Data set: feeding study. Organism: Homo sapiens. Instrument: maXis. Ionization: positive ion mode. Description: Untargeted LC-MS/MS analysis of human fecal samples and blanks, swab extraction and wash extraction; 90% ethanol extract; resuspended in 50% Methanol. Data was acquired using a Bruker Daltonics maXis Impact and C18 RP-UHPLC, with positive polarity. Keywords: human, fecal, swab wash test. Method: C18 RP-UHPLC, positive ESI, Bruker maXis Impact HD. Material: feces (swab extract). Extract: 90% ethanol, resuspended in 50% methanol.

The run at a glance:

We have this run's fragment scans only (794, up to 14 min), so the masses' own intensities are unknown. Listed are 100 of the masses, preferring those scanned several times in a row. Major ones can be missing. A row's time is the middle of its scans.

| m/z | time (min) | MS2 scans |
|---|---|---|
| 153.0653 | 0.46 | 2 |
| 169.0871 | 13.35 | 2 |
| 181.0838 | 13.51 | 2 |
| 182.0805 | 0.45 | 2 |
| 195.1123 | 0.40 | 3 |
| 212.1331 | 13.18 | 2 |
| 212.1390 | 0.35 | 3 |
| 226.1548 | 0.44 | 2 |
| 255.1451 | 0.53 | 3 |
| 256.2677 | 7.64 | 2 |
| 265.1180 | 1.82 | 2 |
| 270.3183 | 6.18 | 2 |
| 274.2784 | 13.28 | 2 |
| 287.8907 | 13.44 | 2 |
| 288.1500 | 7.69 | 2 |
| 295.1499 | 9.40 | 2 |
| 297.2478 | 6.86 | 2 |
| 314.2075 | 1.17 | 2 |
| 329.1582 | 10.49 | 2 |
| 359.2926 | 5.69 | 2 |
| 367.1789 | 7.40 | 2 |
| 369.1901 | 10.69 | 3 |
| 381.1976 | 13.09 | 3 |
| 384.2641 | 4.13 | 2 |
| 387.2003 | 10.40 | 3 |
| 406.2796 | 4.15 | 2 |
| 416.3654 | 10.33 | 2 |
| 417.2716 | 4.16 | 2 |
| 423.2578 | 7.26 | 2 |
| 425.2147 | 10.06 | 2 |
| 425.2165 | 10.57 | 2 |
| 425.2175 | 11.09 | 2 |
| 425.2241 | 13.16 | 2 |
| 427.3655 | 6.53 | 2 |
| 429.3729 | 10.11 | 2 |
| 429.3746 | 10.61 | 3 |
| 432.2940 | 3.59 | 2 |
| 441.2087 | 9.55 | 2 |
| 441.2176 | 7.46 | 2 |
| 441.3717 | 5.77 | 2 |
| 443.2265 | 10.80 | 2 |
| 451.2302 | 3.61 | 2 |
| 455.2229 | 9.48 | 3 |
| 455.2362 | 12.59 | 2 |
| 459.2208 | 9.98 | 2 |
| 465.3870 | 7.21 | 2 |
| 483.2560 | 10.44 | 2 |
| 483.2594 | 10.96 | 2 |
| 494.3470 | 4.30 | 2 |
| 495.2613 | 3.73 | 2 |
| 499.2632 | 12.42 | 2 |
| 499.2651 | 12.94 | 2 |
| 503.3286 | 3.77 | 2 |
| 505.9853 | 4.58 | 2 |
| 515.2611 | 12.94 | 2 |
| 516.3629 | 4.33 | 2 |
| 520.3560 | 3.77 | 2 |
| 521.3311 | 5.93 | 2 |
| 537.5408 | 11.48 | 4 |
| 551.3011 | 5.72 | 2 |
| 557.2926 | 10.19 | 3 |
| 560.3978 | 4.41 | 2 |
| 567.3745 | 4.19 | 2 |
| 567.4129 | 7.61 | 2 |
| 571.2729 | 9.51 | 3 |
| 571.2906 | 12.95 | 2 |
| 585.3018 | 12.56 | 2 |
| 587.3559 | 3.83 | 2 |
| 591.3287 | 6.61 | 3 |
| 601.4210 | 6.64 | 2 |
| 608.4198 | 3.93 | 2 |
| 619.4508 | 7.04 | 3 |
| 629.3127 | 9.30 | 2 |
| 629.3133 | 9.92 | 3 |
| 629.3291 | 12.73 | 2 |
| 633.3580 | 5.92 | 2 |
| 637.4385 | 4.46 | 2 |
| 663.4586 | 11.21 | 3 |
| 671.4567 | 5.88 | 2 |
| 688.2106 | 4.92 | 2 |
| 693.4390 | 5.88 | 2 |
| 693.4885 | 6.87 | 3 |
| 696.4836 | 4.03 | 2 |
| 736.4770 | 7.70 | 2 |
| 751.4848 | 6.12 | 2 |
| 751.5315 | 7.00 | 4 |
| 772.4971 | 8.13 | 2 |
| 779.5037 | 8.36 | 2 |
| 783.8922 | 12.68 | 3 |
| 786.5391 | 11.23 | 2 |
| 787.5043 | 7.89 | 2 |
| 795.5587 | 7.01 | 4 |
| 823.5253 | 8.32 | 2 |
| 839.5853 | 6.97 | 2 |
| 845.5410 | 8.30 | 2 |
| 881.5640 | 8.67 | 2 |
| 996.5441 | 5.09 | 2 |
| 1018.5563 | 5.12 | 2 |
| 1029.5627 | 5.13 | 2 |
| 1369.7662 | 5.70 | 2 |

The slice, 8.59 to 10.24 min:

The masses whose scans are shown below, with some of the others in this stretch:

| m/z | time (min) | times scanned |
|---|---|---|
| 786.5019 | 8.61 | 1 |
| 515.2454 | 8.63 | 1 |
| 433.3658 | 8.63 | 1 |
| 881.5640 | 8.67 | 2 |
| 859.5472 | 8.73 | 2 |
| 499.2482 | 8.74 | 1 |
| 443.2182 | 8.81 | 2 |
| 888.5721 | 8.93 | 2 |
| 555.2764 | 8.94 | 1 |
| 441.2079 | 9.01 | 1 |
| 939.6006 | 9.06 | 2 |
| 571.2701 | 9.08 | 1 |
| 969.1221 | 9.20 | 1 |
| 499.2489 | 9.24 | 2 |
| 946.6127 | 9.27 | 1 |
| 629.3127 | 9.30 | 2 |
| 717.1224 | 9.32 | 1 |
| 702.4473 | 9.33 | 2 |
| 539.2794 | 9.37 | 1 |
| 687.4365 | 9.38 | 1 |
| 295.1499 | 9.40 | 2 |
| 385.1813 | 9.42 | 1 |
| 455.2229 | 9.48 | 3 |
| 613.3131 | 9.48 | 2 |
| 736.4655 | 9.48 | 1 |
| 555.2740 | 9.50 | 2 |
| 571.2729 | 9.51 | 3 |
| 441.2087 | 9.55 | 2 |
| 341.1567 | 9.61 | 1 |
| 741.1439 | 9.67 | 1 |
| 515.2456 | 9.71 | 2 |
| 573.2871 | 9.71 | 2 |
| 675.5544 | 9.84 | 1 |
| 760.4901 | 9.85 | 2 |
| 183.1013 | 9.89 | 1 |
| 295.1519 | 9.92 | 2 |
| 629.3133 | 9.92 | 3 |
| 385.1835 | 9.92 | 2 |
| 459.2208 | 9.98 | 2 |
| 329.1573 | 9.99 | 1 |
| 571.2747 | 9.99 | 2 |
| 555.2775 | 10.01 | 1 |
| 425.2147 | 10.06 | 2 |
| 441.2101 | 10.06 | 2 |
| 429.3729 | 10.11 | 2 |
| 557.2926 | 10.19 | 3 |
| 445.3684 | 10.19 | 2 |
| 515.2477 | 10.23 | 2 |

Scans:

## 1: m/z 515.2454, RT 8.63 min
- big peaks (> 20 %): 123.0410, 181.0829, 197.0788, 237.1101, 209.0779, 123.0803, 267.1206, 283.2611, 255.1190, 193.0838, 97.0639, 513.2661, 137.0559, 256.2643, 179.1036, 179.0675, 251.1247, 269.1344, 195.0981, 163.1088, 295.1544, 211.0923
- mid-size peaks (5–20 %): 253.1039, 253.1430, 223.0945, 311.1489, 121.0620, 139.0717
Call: Ion formula probably C21H35N6O9+. The call may need more than this one scan.
Fragment ions: 97.0639 C6H9O+; 179.0675 C6H7N6O+; 295.1544 C16H23O5+; 311.1489 C16H23O6+

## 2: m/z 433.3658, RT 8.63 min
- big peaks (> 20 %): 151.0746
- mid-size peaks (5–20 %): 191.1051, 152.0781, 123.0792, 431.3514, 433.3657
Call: Ion C28H49O3+, likely [M+H]+ of C28H48O3; structure open. Likely class: Prenol lipids.
Fragment ions: 151.0746 C9H11O2+; 191.1051 C12H15O2+; 433.3657 C28H49O3+ precursor

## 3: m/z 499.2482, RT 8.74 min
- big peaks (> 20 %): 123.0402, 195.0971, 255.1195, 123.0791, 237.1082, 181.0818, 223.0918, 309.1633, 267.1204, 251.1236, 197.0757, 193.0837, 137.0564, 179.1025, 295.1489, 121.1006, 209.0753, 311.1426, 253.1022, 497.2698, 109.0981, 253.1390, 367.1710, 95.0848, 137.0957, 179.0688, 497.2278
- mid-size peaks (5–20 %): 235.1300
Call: Ion formula probably C23H40NaO10+.
Fragment ions: 95.0848 C7H11+; 121.1006 C9H13+; 123.0402 C5H8NaO2+; 137.0564 C6H10NaO2+; 137.0957 C9H13O+; 179.1025 C9H16NaO2+; 181.0818 C8H14NaO3+; 195.0971 C9H16NaO3+; 197.0757 C8H14NaO4+; 209.0753 C9H14NaO4+; 223.0918 C10H16NaO4+; 237.1082 C11H18NaO4+; 251.1236 C12H20NaO4+; 253.1390 C12H22NaO4+; 295.1489 C14H24NaO5+; 309.1633 C15H26NaO5+; 311.1426 C14H24NaO6+; 367.1710 C17H28NaO7+

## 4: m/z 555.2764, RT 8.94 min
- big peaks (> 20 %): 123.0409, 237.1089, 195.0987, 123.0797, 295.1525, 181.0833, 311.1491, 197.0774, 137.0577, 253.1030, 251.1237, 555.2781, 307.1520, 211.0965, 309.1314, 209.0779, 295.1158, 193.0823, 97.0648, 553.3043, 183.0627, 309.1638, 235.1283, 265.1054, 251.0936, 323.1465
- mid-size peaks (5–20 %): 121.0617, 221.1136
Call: Ranked ion formulas (unconfirmed): C26H44NaO11+, score 0.09. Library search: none.

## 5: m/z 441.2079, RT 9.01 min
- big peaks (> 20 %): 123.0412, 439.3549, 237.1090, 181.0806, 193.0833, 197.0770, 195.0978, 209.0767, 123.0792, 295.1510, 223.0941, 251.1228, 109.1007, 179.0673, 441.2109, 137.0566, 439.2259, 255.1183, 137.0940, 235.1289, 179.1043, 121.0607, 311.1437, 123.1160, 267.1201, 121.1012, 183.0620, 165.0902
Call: Losses from the precursor: C6H10O4 to 295.1510. Low-mass fragments fit 121.1012 C9H13+. No confident formula. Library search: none.

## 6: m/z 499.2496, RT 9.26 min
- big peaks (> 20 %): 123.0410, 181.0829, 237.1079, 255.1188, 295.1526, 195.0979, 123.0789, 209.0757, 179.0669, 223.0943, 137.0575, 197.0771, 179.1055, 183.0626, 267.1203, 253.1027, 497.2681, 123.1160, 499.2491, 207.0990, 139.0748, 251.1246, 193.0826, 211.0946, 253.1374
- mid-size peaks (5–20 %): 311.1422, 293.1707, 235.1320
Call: Ranked ion formulas (unconfirmed): C23H40NaO10+, score 0.09. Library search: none.

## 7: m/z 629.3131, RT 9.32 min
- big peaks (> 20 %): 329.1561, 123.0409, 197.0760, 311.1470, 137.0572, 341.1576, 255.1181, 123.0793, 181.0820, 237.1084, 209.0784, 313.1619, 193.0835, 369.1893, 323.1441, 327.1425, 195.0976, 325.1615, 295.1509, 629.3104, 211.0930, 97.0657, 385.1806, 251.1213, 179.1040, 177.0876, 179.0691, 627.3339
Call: Low-mass fragments fit 97.0657 C6H9O+. Ranked ion formulas (unconfirmed): C29H50NaO13+, score 0.11. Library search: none.

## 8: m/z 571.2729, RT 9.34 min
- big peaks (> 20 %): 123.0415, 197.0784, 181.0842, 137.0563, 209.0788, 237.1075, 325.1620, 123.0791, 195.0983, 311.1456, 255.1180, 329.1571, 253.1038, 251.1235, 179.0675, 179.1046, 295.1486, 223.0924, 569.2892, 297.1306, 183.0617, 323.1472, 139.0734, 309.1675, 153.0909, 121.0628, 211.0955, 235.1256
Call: Ranked ion formulas (unconfirmed): C26H44NaO12+, score 0.12. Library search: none.

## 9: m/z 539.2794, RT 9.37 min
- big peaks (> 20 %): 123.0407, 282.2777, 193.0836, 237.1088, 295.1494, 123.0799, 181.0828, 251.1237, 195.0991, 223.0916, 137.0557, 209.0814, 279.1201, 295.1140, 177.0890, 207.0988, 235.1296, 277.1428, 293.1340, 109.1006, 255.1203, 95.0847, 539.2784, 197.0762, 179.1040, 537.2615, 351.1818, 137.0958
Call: Ranked ion formulas (unconfirmed): C27H43N2O7S+, score 0.13. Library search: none.

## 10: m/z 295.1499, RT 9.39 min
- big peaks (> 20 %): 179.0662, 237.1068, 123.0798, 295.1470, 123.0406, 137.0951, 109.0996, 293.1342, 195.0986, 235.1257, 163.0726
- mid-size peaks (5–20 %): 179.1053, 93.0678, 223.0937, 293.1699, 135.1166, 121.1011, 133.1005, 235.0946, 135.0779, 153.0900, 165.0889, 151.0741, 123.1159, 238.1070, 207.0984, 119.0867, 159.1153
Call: Losses from the precursor: C2H4O2 to 235.1257. Low-mass fragments fit 135.1166 C10H15+, 121.1011 C9H13+. No confident formula. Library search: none.

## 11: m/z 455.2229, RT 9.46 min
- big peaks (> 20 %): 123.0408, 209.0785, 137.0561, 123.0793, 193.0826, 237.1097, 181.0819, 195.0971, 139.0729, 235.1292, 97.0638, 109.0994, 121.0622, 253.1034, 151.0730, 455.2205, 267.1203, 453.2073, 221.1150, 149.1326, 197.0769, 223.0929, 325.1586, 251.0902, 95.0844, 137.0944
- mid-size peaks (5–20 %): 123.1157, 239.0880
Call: Ion formula probably C21H36NaO9+. This scan alone may not settle the call.
Fragment ions: 95.0844 C7H11+; 97.0638 C6H9O+; 121.0622 C6H10NaO+; 123.0408 C5H8NaO2+; 123.1157 C9H15+; 137.0561 C6H10NaO2+; 139.0729 C6H12NaO2+; 149.1326 C11H17+; 181.0819 C8H14NaO3+; 193.0826 C9H14NaO3+; 195.0971 C9H16NaO3+; 197.0769 C8H14NaO4+; 223.0929 C10H16NaO4+; 235.1292 C12H20NaO3+; 251.0902 C11H16NaO5+; 325.1586 C15H26NaO6+; 455.2205 C21H36NaO9+ precursor

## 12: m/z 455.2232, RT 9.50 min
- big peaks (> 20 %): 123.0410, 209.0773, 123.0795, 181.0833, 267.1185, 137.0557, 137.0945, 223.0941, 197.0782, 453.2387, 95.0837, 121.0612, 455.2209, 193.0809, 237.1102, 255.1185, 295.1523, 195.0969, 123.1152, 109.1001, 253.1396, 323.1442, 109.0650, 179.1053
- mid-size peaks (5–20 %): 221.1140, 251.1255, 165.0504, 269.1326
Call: Ion formula probably C21H36NaO9+. This scan alone may not settle the call.
Fragment ions: 109.0650 C7H9O+; 109.1001 C8H13+; 121.0612 C6H10NaO+; 123.0410 C5H8NaO2+; 137.0557 C6H10NaO2+; 165.0504 C7H10NaO3+; 193.0809 C9H14NaO3+; 195.0969 C9H16NaO3+; 209.0773 C9H14NaO4+; 255.1185 C11H20NaO5+; 267.1185 C12H20NaO5+; 269.1326 C12H22NaO5+; 323.1442 C15H24NaO6+; 455.2209 C21H36NaO9+ precursor

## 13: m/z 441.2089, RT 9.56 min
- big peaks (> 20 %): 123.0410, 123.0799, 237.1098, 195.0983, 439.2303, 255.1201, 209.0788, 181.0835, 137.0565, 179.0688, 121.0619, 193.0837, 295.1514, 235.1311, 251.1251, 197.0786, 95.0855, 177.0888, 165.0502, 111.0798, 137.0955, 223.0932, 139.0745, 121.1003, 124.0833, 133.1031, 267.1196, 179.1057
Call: Ion C20H34NaO9+, likely [M+Na]+ of C20H34O9; structure open. This scan alone may not settle the call.
Fragment ions: 95.0855 C7H11+; 111.0798 C7H11O+; 121.0619 C6H10NaO+; 121.1003 C9H13+; 123.0410 C5H8NaO2+; 137.0565 C6H10NaO2+; 137.0955 C9H13O+; 139.0745 C8H11O2+; 165.0502 C7H10NaO3+; 179.1057 C11H15O2+; 195.0983 C9H16NaO3+; 295.1514 C14H24NaO5+

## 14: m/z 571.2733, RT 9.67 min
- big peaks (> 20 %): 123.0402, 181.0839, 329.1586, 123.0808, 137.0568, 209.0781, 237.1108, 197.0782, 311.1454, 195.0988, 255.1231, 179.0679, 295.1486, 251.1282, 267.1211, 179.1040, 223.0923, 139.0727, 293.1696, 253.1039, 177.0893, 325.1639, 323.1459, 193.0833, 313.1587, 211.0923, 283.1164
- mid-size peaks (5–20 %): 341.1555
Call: Ranked ion formulas (unconfirmed): C26H44NaO12+, score 0.13. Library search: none.

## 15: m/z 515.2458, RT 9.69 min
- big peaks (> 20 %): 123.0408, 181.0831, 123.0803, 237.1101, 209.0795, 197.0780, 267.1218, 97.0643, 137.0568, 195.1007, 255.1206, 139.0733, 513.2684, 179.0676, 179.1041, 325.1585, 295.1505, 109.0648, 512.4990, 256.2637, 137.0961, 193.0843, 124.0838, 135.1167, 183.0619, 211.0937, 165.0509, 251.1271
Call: Ion formula probably C21H35N6O9+. The call may need more than this one scan.
Fragment ions: 97.0643 C6H9O+; 109.0648 C7H9O+; 135.1167 C10H15+; 137.0961 C9H13O+; 181.0831 C6H9N6O+; 195.1007 C11H15O3+

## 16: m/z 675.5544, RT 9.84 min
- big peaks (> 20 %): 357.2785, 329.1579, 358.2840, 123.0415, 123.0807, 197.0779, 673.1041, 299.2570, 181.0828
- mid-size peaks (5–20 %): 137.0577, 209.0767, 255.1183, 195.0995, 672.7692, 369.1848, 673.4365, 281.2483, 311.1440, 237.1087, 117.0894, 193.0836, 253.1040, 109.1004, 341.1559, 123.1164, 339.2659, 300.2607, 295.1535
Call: Ion C42H75O6+, likely [M+H]+ of C42H74O6; structure open. Likely class: Steroids and steroid derivatives. This scan alone may not settle the call.
Fragment ions: 109.1004 C8H13+; 117.0894 C6H13O2+; 123.1164 C9H15+; 137.0577 C8H9O2+; 193.0836 C11H13O3+; 195.0995 C11H15O3+; 197.0779 C10H13O4+; 237.1087 C13H17O4+; 253.1040 C13H17O5+; 281.2483 C18H33O2+; 295.1535 C16H23O5+; 299.2570 C18H35O3+; 339.2659 C24H35O+; 357.2785 C24H37O2+
Structure candidates for C42H74O6 [M+H]+, most likely first: CCCCCCC(O)CCCCCCCCCCC(=O)OC1CCC2(C)C(CCC3C2CC(O)C2(C)C(C(C)CCC(=O)O)CCC32)C1 (in silico), p=0.07; CCCCCCC(O)CCCCCCCCCCC(=O)OC1CCC2(C)C(C1)CC(O)C1C2CCC2(C)C(C(C)CCC(=O)O)CCC12 (in silico), p=0.05; something else, p=0.88

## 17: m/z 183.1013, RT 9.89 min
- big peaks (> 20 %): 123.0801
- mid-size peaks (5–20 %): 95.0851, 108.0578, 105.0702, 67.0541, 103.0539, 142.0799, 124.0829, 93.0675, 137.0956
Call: Ion formula C10H15O3+; adduct and structure open.
Fragment ions: 67.0541 C5H7+; 95.0851 C7H11+; 103.0539 C8H7+; 105.0702 C8H9+; 137.0956 C9H13O+

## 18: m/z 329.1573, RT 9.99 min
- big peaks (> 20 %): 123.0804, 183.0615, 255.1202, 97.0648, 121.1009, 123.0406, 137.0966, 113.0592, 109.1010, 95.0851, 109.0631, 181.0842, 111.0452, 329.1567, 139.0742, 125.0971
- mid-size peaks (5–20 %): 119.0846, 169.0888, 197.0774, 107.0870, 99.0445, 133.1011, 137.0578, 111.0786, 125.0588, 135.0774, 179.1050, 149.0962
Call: Low-mass fragments fit 133.1011 C10H13+, 125.0971 C8H13O+, 121.1009 C9H13+, 111.0452 C6H7O2+, 109.1010 C8H13+. Ranked ion formulas (unconfirmed): C14H26NaO7+, score 0.15. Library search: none.

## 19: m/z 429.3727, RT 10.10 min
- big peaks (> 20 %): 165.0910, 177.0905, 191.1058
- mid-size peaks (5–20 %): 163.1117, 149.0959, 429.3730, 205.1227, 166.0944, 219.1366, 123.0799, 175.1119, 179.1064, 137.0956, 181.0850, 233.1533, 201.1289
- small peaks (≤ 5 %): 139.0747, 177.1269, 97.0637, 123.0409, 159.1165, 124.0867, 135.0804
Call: Ion formula probably C29H49O2+.
Fragment ions: 97.0637 C6H9O+; 135.0804 C9H11O+; 137.0956 C9H13O+; 139.0747 C8H11O2+; 149.0959 C10H13O+; 159.1165 C12H15+; 163.1117 C11H15O+; 165.0910 C10H13O2+; 175.1119 C12H15O+; 177.0905 C11H13O2+; 177.1269 C12H17O+; 179.1064 C11H15O2+; 191.1058 C12H15O2+; 205.1227 C13H17O2+; 219.1366 C14H19O2+; 233.1533 C15H21O2+; 429.3730 C29H49O2+ precursor

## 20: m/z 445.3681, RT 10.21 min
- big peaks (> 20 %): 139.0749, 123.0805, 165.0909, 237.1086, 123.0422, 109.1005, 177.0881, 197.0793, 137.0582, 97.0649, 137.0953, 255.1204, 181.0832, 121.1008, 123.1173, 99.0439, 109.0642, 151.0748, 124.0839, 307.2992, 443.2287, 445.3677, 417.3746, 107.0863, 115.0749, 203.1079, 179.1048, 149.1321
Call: Low-mass fragments fit 149.1321 C11H17+, 123.1173 C9H15+, 107.0863 C8H11+. No confident formula. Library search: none.

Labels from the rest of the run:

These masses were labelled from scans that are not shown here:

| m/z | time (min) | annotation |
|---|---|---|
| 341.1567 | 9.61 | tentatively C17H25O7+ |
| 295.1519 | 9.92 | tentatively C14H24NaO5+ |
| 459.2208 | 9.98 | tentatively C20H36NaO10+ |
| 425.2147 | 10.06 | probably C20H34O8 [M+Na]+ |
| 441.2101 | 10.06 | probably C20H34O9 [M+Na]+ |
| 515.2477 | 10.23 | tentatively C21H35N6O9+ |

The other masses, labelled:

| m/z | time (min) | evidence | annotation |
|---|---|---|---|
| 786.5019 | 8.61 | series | probably an ethoxylated polymer, in a series 44.026 Da apart in neutral mass |
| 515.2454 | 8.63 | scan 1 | tentatively C21H35N6O9+ |
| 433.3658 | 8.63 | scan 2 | probably C28H48O3 [M+H]+ |
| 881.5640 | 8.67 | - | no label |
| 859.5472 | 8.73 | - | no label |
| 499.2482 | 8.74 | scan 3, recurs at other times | tentatively C23H40NaO10+ (perhaps background, or a peak's tail) |
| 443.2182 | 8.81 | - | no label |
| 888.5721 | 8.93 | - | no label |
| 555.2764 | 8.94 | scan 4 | no label |
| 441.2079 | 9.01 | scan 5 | no label |
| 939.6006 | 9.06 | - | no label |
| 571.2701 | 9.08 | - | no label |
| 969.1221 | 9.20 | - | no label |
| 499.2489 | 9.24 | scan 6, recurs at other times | no label (perhaps background, or a peak's tail) |
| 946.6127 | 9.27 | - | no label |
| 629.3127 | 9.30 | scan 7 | no label |
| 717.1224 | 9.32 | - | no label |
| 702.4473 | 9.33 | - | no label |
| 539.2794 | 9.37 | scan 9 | no label |
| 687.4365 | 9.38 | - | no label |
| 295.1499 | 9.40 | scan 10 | no label |
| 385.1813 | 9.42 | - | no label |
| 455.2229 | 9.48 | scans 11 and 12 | tentatively C21H36NaO9+ |
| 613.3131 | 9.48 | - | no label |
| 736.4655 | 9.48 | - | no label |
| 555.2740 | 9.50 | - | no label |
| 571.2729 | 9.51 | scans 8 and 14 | no label |
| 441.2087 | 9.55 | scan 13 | probably C20H34O9 [M+Na]+ |
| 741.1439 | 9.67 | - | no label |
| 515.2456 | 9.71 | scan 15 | tentatively C21H35N6O9+ |
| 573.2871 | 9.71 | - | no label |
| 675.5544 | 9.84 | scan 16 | probably C42H74O6 [M+H]+ |
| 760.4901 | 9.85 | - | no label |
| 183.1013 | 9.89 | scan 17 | C10H15O3+ |
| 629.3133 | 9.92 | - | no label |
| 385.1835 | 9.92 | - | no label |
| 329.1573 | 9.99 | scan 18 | no label |
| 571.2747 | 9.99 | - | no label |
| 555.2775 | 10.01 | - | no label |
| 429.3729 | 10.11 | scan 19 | tentatively C29H49O2+ |
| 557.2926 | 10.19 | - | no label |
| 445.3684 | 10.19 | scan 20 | no label |